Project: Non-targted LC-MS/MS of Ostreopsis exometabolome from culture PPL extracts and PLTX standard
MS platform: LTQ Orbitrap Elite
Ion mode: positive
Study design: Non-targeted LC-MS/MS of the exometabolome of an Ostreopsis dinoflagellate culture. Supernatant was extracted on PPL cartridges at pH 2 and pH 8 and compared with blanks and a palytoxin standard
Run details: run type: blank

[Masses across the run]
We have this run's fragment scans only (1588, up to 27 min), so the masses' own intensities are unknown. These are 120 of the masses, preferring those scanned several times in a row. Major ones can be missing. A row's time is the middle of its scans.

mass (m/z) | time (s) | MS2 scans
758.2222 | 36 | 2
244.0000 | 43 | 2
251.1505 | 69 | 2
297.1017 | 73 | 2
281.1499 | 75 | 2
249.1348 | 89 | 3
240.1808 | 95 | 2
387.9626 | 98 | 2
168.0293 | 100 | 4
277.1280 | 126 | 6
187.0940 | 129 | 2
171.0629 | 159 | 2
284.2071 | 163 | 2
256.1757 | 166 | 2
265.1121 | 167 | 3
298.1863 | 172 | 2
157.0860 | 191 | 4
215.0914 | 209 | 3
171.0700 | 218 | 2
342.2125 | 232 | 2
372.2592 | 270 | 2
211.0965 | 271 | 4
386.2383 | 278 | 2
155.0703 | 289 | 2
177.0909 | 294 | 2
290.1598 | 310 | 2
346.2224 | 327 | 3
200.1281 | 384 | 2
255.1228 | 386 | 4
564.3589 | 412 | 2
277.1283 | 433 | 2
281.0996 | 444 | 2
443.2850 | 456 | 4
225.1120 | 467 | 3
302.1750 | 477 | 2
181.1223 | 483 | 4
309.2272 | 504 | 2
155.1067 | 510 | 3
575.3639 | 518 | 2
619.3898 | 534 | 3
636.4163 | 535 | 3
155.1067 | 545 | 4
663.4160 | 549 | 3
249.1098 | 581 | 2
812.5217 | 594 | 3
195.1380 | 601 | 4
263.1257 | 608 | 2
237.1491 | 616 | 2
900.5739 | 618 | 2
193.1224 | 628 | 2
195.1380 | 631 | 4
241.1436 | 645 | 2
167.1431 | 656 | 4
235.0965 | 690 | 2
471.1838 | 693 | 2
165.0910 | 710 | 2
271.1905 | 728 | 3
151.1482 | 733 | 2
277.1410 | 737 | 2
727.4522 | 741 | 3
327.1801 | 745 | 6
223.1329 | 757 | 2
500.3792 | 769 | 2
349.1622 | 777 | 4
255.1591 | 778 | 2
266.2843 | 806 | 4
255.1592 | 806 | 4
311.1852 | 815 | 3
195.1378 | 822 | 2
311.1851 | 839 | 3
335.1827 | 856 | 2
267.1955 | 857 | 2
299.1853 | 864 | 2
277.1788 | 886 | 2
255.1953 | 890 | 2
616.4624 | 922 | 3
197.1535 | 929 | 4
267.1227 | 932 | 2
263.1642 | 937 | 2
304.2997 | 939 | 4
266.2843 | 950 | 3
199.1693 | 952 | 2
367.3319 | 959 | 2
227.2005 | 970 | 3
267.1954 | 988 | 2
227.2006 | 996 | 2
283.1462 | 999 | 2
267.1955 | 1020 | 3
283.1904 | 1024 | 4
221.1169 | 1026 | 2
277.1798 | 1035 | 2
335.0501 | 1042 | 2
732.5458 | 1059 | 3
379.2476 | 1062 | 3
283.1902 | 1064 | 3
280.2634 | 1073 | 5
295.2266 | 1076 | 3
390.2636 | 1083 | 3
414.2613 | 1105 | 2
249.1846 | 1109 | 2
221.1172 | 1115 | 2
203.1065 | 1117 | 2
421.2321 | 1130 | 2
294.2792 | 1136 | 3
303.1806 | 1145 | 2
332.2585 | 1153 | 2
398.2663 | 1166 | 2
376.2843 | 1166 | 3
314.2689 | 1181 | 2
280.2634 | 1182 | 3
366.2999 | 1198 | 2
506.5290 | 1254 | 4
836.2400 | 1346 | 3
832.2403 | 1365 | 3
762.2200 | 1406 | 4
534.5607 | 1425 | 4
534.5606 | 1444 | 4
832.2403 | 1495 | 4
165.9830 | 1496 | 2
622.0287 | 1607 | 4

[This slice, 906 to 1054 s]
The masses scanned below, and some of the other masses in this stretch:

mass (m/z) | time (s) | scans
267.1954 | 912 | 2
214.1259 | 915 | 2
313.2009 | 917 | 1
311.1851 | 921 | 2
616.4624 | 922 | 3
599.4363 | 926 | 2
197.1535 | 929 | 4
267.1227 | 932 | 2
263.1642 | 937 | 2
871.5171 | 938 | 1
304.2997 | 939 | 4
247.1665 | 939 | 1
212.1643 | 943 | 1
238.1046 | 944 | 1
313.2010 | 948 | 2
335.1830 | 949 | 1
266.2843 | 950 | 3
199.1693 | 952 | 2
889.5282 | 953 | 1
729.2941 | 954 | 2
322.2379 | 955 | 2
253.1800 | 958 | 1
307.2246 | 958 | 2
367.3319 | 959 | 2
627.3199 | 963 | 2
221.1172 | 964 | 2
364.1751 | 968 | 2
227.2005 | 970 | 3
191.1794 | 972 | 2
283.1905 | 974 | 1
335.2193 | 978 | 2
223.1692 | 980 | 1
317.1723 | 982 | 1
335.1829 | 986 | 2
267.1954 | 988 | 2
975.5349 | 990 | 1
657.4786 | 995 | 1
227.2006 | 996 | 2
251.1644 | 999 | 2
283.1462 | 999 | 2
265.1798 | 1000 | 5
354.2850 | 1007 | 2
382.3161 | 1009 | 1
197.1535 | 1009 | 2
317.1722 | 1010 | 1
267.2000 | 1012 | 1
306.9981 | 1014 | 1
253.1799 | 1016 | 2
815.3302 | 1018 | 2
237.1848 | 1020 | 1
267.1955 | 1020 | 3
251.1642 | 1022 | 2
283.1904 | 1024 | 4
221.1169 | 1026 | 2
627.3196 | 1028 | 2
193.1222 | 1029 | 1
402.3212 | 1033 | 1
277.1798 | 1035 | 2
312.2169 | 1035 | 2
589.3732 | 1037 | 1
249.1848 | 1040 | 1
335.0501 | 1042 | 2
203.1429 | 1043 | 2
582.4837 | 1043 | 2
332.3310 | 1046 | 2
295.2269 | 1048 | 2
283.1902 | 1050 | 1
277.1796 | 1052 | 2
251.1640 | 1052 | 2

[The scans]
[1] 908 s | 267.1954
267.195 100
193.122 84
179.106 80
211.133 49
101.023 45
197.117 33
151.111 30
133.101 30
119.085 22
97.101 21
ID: Ion formula C16H27O3+; adduct and structure open. Confidence 1.00.
Assigned peaks:
  267.195 C16H27O3+ (precursor)
  211.133 C12H19O3+
  197.117 C11H17O3+
  193.122 C12H17O2+
  179.106 C11H15O2+
  151.111 C10H15O+
  133.101 C10H13+
  119.085 C9H11+
  101.023 C4H5O3+
  97.101 C7H13+

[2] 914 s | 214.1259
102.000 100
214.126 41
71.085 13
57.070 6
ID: [M+H]+ of C11H19NOS: Octhilinone, CCCCCCCCn1sccc1=O. Confidence 0.97.
Ranked candidates for C11H19NOS [M+H]+:
  Octhilinone, CCCCCCCCn1sccc1=O: 0.97
  not listed: 0.03
Assigned peaks:
  214.126 C11H20NOS+ (precursor)
  102.000 C3H4NOS+
  71.085 C5H11+ (*CCCCC)
  57.070 C4H9+ (*CCCC)

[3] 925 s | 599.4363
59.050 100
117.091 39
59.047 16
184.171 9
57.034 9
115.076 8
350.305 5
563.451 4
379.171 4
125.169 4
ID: [M+H]+ of C30H62O11; a weak lead is PPG (10), CC(O)COC(C)COC(C)COC(C)COC(C)COC(C)COC(C)COC(C)COC(C)COC(C)CO or something close to it. This ion alone may not settle the call. Confidence 0.54.
Assigned peaks:
  117.091 C6H13O2+
  115.076 C6H11O2+
  59.050 C3H7O+
  57.034 C3H5O+

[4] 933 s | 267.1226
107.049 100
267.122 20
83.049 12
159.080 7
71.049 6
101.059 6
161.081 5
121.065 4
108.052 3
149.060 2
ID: Ion formula C14H19O5+; adduct and structure open. Confidence 0.99.
Assigned peaks:
  267.122 C14H19O5+ (precursor)
  161.081 C7H13O4+
  159.080 C11H11O+
  107.049 C7H7O+
  101.059 C5H9O2+
  83.049 C5H7O+
  71.049 C4H7O+

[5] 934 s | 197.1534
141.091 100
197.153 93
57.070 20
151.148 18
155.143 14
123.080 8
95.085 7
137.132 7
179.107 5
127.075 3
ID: Ion formula C12H21O2+; adduct and structure open. Confidence 0.99.
Assigned peaks:
  197.153 C12H21O2+ (precursor)
  155.143 C10H19O+
  151.148 C11H19+
  141.091 C8H13O2+
  137.132 C10H17+
  123.080 C8H11O+
  95.085 C7H11+
  57.070 C4H9+

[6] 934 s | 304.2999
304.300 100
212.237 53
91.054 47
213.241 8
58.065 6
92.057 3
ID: Benzododecinium, CCCCCCCCCCCC[N+](C)(C)Cc1ccccc1 or a close isomer (C21H38N, [M]+). Confidence 0.94. Likely class: Benzene and substituted derivatives.
Assigned peaks:
  304.300 C21H38N+ (precursor)
  212.237 C14H30N+
  91.054 C7H7+
  58.065 C3H8N+

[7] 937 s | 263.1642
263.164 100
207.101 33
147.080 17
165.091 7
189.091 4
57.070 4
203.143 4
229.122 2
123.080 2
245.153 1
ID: Ion C16H23O3+, likely [M+H]+ of C16H22O3; structure open. Confidence 0.90.
Assigned peaks:
  263.164 C16H23O3+ (precursor)
  245.153 C16H21O2+
  229.122 C15H17O2+
  207.101 C12H15O3+
  203.143 C14H19O+
  189.091 C12H13O2+
  165.091 C10H13O2+
  147.080 C10H11O+
  123.080 C8H11O+
  57.070 C4H9+

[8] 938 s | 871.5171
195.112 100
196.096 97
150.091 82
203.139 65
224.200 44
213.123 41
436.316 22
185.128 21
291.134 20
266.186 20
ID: Ion C45H71N6O11+, likely [M+H]+ of C45H70N6O11; structure open. Confidence 0.96. Likely class: Peptidomimetics.
Ranked candidates for C45H70N6O11 [M+H]+:
  Thalabetaospiramide E, CCCCCCC=CCC(=O)NC(C(=O)NC(CO)C(O)CC(=O)NC(C(=O)NC1C=CC(=O)NC(C(C)C)C(=O)N(C)C(Cc2ccc(O)cc2)C(=O)OC1)C(C)C)C(C)C: 0.29
  not listed: 0.71
Assigned peaks:
  436.316 C24H42N3O4+
  266.186 C14H24N3O2+
  224.200 C14H26NO+
  213.123 C10H17N2O3+
  203.139 C9H19N2O3+
  196.096 C10H14NO3+
  195.112 C10H15N2O2+
  185.128 C9H17N2O2+
  150.091 C9H12NO+

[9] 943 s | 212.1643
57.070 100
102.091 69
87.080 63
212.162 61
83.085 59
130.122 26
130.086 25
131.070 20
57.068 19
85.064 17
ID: Candidate ion formulas, none certain: C12H22NO2+ 0.87. If C12H22NO2+: peaks explained: 130.122 C7H16NO+, 130.086 C6H12NO2+, 102.091 C5H12NO+, 87.080 C5H11O+, 85.064 C5H9O+, 83.085 C6H11+, 57.070 C4H9+.

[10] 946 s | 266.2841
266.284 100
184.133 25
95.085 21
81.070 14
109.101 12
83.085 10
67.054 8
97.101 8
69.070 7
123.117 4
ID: Ion formula C18H36N+; adduct and structure open. Confidence 1.00.
Assigned peaks:
  266.284 C18H36N+ (precursor)
  123.117 C9H15+
  109.101 C8H13+
  97.101 C7H13+
  95.085 C7H11+
  83.085 C6H11+
  81.070 C6H9+
  69.070 C5H9+
  67.054 C5H7+

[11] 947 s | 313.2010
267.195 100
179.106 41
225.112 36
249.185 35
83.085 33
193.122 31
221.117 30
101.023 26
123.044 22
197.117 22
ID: Ion formula C17H29O5+; adduct and structure open. Confidence 0.99.
Assigned peaks:
  267.195 C16H27O3+
  249.185 C16H25O2+
  225.112 C12H17O4+
  197.117 C11H17O3+
  193.122 C12H17O2+
  179.106 C11H15O2+
  123.044 C7H7O2+
  101.023 C4H5O3+
  83.085 C6H11+

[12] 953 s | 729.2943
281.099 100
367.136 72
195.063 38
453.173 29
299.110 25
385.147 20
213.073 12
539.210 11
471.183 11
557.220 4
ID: Ion C32H50NaO17+, likely [M+Na]+ of C32H50O17; structure open. Confidence 1.00. Likely class: Carboxylic acids and derivatives.
Ranked candidates for C32H50O17 [M+Na]+:
  CC(O)CC(=O)OC(C)CC(=O)OC(C)CC(=O)OC(C)CC(=O)OC(C)CC(=O)OC(C)CC(=O)OC(C)CC(=O)OC(C)CC(=O)O (in silico): 0.23
  not listed: 0.77
Assigned peaks:
  385.147 C16H26NaO9+
  367.136 C16H24NaO8+
  299.110 C12H20NaO7+
  281.099 C12H18NaO6+
  213.073 C8H14NaO5+
  195.063 C8H12NaO4+

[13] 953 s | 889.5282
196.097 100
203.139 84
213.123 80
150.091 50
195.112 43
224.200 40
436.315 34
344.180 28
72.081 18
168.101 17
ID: Best ion formula, uncertain: C45H73N6O12+. Confidence 0.54.
Ranked candidates for C45H72N6O12 [M+H]+:
  CCCCCCC=CCC(=O)NC(C(=O)NC(CO)C(O)CC(=O)NC(C(=O)NC(C=CC(=O)NC(C(=O)N(C)C(Cc1ccc(O)cc1)C(=O)O)C(C)C)CO)C(C)C)C(C)C (in silico): 0.11
  not listed: 0.89
Assigned peaks:
  436.315 C24H42N3O4+
  344.180 C15H26N3O6+
  224.200 C14H26NO+
  213.123 C10H17N2O3+
  203.139 C9H19N2O3+
  196.097 C10H14NO3+
  195.112 C10H15N2O2+
  168.101 C9H14NO2+
  150.091 C9H12NO+
  72.081 C4H10N+

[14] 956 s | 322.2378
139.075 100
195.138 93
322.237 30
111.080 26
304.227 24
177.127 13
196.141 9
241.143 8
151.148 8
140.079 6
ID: Ion C19H32NO3+, likely [M+H]+ of C19H31NO3; structure open. Confidence 0.99.
Assigned peaks:
  322.237 C19H32NO3+ (precursor)
  304.227 C19H30NO2+
  195.138 C12H19O2+
  177.127 C12H17O+
  151.148 C11H19+
  139.075 C8H11O2+
  111.080 C7H11O+

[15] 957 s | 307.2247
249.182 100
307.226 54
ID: Candidate ion formulas, none certain: C17H32NaO3+ 0.09.

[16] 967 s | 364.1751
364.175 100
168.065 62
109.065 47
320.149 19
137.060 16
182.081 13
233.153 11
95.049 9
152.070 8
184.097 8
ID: Ion formula C19H26NO6+; adduct and structure open. Confidence 0.94.
Assigned peaks:
  364.175 C19H26NO6+ (precursor)
  320.149 C17H22NO5+
  233.153 C15H21O2+
  184.097 C9H14NO3+
  182.081 C9H12NO3+
  168.065 C8H10NO3+
  152.070 C8H10NO2+
  137.060 C8H9O2+
  109.065 C7H9O+
  95.049 C6H7O+

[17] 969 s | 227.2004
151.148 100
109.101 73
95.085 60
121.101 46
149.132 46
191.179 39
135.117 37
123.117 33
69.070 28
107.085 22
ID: Ion C14H27O2+, likely [M+H]+ of C14H26O2; structure open. Confidence 0.95.
Assigned peaks:
  191.179 C14H23+
  151.148 C11H19+
  149.132 C11H17+
  123.117 C9H15+
  121.101 C9H13+
  109.101 C8H13+
  107.085 C8H11+
  95.085 C7H11+
  69.070 C5H9+

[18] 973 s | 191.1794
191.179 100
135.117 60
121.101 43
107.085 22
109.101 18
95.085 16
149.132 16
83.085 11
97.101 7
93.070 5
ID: Appears at about the same time as scan 17, and together they fit one molecule, C14H26O2, as [M+H]+ there and [M+H-2H2O]+ here. That would make the ion C14H23+.
Assigned peaks:
  191.179 C14H23+ (precursor)
  149.132 C11H17+
  135.117 C10H15+
  121.101 C9H13+
  109.101 C8H13+
  107.085 C8H11+
  97.101 C7H13+
  95.085 C7H11+
  93.070 C7H9+
  83.085 C6H11+

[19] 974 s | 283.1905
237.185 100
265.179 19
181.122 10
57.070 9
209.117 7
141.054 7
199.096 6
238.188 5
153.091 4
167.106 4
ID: Ion C16H27O4+, likely [M+H]+ of C16H26O4; structure open. Confidence 0.99.
Assigned peaks:
  265.179 C16H25O3+
  237.185 C15H25O2+
  209.117 C12H17O3+
  199.096 C10H15O4+
  181.122 C11H17O2+
  167.106 C10H15O2+
  153.091 C9H13O2+
  141.054 C7H9O3+
  57.070 C4H9+

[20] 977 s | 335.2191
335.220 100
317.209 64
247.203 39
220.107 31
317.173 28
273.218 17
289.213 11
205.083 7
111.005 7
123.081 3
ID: Ion C18H32NaO4+, likely [M+Na]+ of C18H32O4; structure open. Confidence 0.93.
Assigned peaks:
  335.220 C18H32NaO4+ (precursor)
  317.209 C18H30NaO3+
  289.213 C17H30NaO2+
  273.218 C17H30NaO+
  247.203 C15H28NaO+
  205.083 C10H14NaO3+
  123.081 C8H11O+
  111.005 C3H4NaO3+

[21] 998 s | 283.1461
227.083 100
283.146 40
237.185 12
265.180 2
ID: Candidate ion formulas, none certain: C16H24ClO2+ 0.10. Precursor loses C4H8 to 227.083.

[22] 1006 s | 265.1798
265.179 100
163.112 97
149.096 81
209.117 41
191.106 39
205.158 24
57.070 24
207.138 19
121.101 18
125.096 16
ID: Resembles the [M+H-H2O]+ spectrum of Dihydrojasmonic Acid (CCCCCC1C(=O)CCC1CC(=O)O, m/z 195.1380); the precursor differs by +C4H6O. That gives C16H25O3+. Treat the relationship as a lead only.
Assigned peaks:
  265.179 C16H25O3+ (precursor)
  209.117 C12H17O3+
  205.158 C14H21O+
  191.106 C12H15O2+
  163.112 C11H15O+
  149.096 C10H13O+
  125.096 C8H13O+
  121.101 C9H13+
  57.070 C4H9+

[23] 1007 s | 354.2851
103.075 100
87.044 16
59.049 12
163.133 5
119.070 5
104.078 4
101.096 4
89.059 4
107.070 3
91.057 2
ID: Ion C17H40NO6+, likely [M+NH4]+ of C17H36O6; structure open. Confidence 0.94. Likely class: Organooxygen compounds.
Ranked candidates for C17H36O6 [M+NH4]+:
  CCCCOCCOCCOCOCCOCCOCCCC: 0.42
  not listed: 0.58
Assigned peaks:
  163.133 C8H19O3+
  119.070 C5H11O3+
  103.075 C5H11O2+
  101.096 C6H13O+
  87.044 C4H7O2+
  59.049 C3H7O+

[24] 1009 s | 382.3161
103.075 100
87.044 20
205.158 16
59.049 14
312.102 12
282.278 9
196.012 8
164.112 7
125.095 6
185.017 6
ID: Fragments with one fitting formula: 103.075 C5H11O2+, 87.044 C4H7O2+, 59.049 C3H7O+.

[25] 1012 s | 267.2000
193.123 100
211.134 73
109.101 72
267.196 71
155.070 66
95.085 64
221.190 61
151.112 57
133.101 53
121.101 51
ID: No confident match or formula.

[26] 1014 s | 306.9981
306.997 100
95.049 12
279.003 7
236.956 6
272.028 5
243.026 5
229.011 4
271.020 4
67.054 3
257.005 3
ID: Best ion formula, uncertain: C12H9ClNaO6+. Confidence 0.54.
Assigned peaks:
  306.997 C12H9ClNaO6+ (precursor)
  279.003 C11H9ClNaO5+
  272.028 C12H9NaO6+•
  271.020 C12H8NaO6+
  257.005 C11H6NaO6+
  243.026 C11H8NaO5+
  229.011 C10H6NaO5+
  95.049 C6H7O+
  67.054 C5H7+

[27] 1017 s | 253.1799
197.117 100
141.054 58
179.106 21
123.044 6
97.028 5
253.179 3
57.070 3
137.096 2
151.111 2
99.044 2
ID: Ion C15H25O3+, likely [M+H]+ of C15H24O3; structure open. Confidence 0.95.
Ranked candidates for C15H24O3 [M+H]+:
  5,7-ditert-butyl-8-oxabicyclo[3.2.1]octane-3,6-dione, CC(C)(C)C1C(=O)C2(C(C)(C)C)CC(=O)CC1O2: 0.09
  CC(C)(C)CC(=O)C=CC=CC(=O)OC(C)(C)C (in silico): 0.04
  not listed: 0.87
Assigned peaks:
  253.179 C15H25O3+ (precursor)
  197.117 C11H17O3+
  179.106 C11H15O2+
  141.054 C7H9O3+
  123.044 C7H7O2+
  97.028 C5H5O2+

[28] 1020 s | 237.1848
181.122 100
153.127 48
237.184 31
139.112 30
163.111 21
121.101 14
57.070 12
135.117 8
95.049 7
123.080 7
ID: Ion formula C15H25O2+; adduct and structure open. Confidence 1.00.
Assigned peaks:
  237.184 C15H25O2+ (precursor)
  181.122 C11H17O2+
  163.111 C11H15O+
  153.127 C10H17O+
  139.112 C9H15O+
  135.117 C10H15+
  123.080 C8H11O+
  121.101 C9H13+
  95.049 C6H7O+
  57.070 C4H9+

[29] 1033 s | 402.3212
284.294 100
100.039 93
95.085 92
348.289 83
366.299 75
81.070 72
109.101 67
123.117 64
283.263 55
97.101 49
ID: Best ion formula, uncertain: C22H44NO5+. Confidence 0.81.
Assigned peaks:
  366.299 C22H40NO3+
  348.289 C22H38NO2+
  284.294 C18H38NO+
  283.263 C18H35O2+
  123.117 C9H15+
  109.101 C8H13+
  100.039 C4H6NO2+
  97.101 C7H13+
  95.085 C7H11+
  81.070 C6H9+

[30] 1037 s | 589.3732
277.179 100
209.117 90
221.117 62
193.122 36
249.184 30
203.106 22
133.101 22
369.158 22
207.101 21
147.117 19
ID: Ion formula C34H53O8+; adduct and structure open. Confidence 0.95.
Assigned peaks:
  277.179 C17H25O3+
  249.184 C16H25O2+
  221.117 C13H17O3+
  209.117 C12H17O3+
  207.101 C12H15O3+
  203.106 C13H15O2+
  193.122 C12H17O2+
  147.117 C11H15+
  133.101 C10H13+

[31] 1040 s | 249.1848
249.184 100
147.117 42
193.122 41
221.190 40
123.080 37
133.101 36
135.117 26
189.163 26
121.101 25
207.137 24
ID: Ion formula C16H25O2+; adduct and structure open. Confidence 1.00.
Assigned peaks:
  249.184 C16H25O2+ (precursor)
  221.190 C15H25O+
  207.137 C13H19O2+
  193.122 C12H17O2+
  189.163 C14H21+
  147.117 C11H15+
  135.117 C10H15+
  133.101 C10H13+
  123.080 C8H11O+
  121.101 C9H13+

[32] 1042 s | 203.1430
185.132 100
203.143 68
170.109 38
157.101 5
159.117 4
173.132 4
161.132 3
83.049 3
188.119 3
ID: Ion formula C14H19O+; adduct and structure open. Confidence 1.00.
Assigned peaks:
  203.143 C14H19O+ (precursor)
  185.132 C14H17+
  173.132 C13H17+
  170.109 C13H14+•
  159.117 C12H15+
  157.101 C12H13+

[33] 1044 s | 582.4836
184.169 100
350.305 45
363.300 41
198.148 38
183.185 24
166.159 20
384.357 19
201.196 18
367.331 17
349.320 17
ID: Best ion formula, uncertain: C33H64N3O5+. Confidence 0.56.
Assigned peaks:
  384.357 C22H46N3O2+
  367.331 C22H43N2O2+
  363.300 C22H39N2O2+
  350.305 C22H40NO2+
  349.320 C22H41N2O+
  201.196 C11H25N2O+
  198.148 C11H20NO2+
  184.169 C11H22NO+
  183.185 C11H23N2+
  166.159 C11H20N+

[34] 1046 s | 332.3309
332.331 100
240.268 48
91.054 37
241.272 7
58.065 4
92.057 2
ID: Benzyl-dimethyl-tetradecylammonium, CCCCCCCCCCCCCC[N+](C)(C)Cc1ccccc1 or a close isomer (C23H42N, [M]+). Confidence 0.97. Likely class: Benzene and substituted derivatives.
Assigned peaks:
  332.331 C23H42N+ (precursor)
  240.268 C16H34N+
  91.054 C7H7+
  58.065 C3H8N+

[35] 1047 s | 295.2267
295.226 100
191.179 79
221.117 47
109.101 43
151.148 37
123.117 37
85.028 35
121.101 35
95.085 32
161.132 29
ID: Ion formula C18H31O3+; adduct and structure open. Confidence 1.00.
Assigned peaks:
  295.226 C18H31O3+ (precursor)
  191.179 C14H23+
  161.132 C12H17+
  151.148 C11H19+
  123.117 C9H15+
  121.101 C9H13+
  109.101 C8H13+
  95.085 C7H11+
  85.028 C4H5O2+

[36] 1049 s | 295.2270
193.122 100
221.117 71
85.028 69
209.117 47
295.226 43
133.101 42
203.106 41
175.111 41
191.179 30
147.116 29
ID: Ion formula C18H31O3+; adduct and structure open. This scan alone may not settle the call. Confidence 0.98.
Assigned peaks:
  295.226 C18H31O3+ (precursor)
  209.117 C12H17O3+
  193.122 C12H17O2+
  191.179 C14H23+
  147.116 C11H15+
  133.101 C10H13+
  85.028 C4H5O2+

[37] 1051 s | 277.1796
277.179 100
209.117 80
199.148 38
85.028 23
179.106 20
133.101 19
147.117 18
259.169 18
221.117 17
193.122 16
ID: Ion formula C17H25O3+; adduct and structure open. Confidence 1.00.
Assigned peaks:
  277.179 C17H25O3+ (precursor)
  259.169 C17H23O2+
  221.117 C13H17O3+
  209.117 C12H17O3+
  199.148 C15H19+
  193.122 C12H17O2+
  179.106 C11H15O2+
  147.117 C11H15+
  133.101 C10H13+
  85.028 C4H5O2+

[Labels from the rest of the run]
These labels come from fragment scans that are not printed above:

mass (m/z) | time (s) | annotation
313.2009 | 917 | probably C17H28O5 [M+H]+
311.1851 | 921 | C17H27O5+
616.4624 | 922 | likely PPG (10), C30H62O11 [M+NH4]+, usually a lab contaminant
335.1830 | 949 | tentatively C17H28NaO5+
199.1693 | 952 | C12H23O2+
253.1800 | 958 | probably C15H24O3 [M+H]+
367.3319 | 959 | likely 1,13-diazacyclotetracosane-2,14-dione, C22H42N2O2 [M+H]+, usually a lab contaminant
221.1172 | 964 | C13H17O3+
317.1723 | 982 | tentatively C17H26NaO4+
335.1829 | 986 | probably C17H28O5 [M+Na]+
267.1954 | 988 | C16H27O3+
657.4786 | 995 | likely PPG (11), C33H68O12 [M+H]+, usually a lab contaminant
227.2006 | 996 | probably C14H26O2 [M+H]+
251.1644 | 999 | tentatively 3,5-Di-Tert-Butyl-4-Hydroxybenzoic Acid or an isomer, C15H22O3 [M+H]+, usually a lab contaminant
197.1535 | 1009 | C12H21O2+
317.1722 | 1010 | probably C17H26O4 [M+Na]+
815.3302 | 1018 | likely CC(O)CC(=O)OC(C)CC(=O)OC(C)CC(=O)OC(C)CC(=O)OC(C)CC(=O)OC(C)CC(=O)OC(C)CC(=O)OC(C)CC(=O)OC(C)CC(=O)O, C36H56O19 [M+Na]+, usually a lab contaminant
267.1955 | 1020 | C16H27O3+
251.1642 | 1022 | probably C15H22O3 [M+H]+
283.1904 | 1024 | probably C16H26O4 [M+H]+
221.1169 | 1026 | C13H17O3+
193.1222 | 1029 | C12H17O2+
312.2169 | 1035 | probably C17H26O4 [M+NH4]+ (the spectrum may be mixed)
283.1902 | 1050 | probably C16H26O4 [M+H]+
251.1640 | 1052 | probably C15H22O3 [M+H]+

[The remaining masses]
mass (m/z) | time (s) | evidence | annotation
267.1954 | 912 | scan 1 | C16H27O3+
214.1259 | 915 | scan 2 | Octhilinone, C11H19NOS [M+H]+, usually a lab contaminant
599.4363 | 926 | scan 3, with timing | probably [M+H]+ of the molecule that gives 616.4624 (likely PPG (10)), usually a lab contaminant
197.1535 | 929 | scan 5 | C12H21O2+
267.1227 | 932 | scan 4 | C14H19O5+
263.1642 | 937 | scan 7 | probably C16H22O3 [M+H]+
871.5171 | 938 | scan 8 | probably C45H70N6O11 [M+H]+
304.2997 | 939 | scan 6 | Benzododecinium or an isomer, C21H38N [M]+, usually a lab contaminant
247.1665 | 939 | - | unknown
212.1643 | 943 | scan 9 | unknown
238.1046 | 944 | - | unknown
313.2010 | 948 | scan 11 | C17H29O5+
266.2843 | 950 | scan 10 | C18H36N+
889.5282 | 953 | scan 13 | tentatively C45H73N6O12+
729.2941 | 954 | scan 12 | probably C32H50O17 [M+Na]+
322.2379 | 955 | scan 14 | probably C19H31NO3 [M+H]+
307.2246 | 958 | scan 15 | unknown
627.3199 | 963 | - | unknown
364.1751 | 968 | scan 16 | C19H26NO6+
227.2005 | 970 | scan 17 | probably C14H26O2 [M+H]+
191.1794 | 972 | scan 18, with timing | probably [M+H-2H2O]+ of the molecule that gives 227.2005 (C14H26O2)
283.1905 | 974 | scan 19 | probably C16H26O4 [M+H]+
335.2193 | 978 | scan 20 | probably C18H32O4 [M+Na]+
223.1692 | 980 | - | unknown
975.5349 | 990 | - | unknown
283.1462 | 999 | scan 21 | unknown
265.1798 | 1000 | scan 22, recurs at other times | C16H25O3+ (perhaps background, or a peak's tail)
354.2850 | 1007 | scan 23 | probably C17H36O6 [M+NH4]+
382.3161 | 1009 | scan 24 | unknown
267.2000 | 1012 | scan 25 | unknown
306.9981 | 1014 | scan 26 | tentatively C12H9ClNaO6+
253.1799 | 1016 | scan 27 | probably C15H24O3 [M+H]+
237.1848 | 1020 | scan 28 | C15H25O2+
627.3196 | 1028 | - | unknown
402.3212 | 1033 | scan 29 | tentatively C22H44NO5+
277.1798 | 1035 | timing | probably [M+H-H2O]+ of the molecule that gives 312.2169 (C17H26O4)
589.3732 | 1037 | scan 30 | C34H53O8+
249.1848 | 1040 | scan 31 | C16H25O2+
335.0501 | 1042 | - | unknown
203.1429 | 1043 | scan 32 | C14H19O+
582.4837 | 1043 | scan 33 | tentatively C33H64N3O5+
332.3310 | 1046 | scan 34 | Benzyl-dimethyl-tetradecylammonium or an isomer, C23H42N [M]+, usually a lab contaminant
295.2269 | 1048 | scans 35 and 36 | C18H31O3+
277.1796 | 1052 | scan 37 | C17H25O3+

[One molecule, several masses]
- At 922 s, 2 masses probably come from one molecule, likely PPG (10) (C30H62O11), usually a lab contaminant: 616.4624 [M+NH4]+ and 599.4363 [M+H]+.
- At 970 s, 2 masses probably come from one molecule, C14H26O2: 227.2005 [M+H]+ and 191.1794 [M+H-2H2O]+.
- At 1035 s, 2 masses probably come from one molecule, C17H26O4: 312.2169 [M+NH4]+ and 277.1798 [M+H-H2O]+.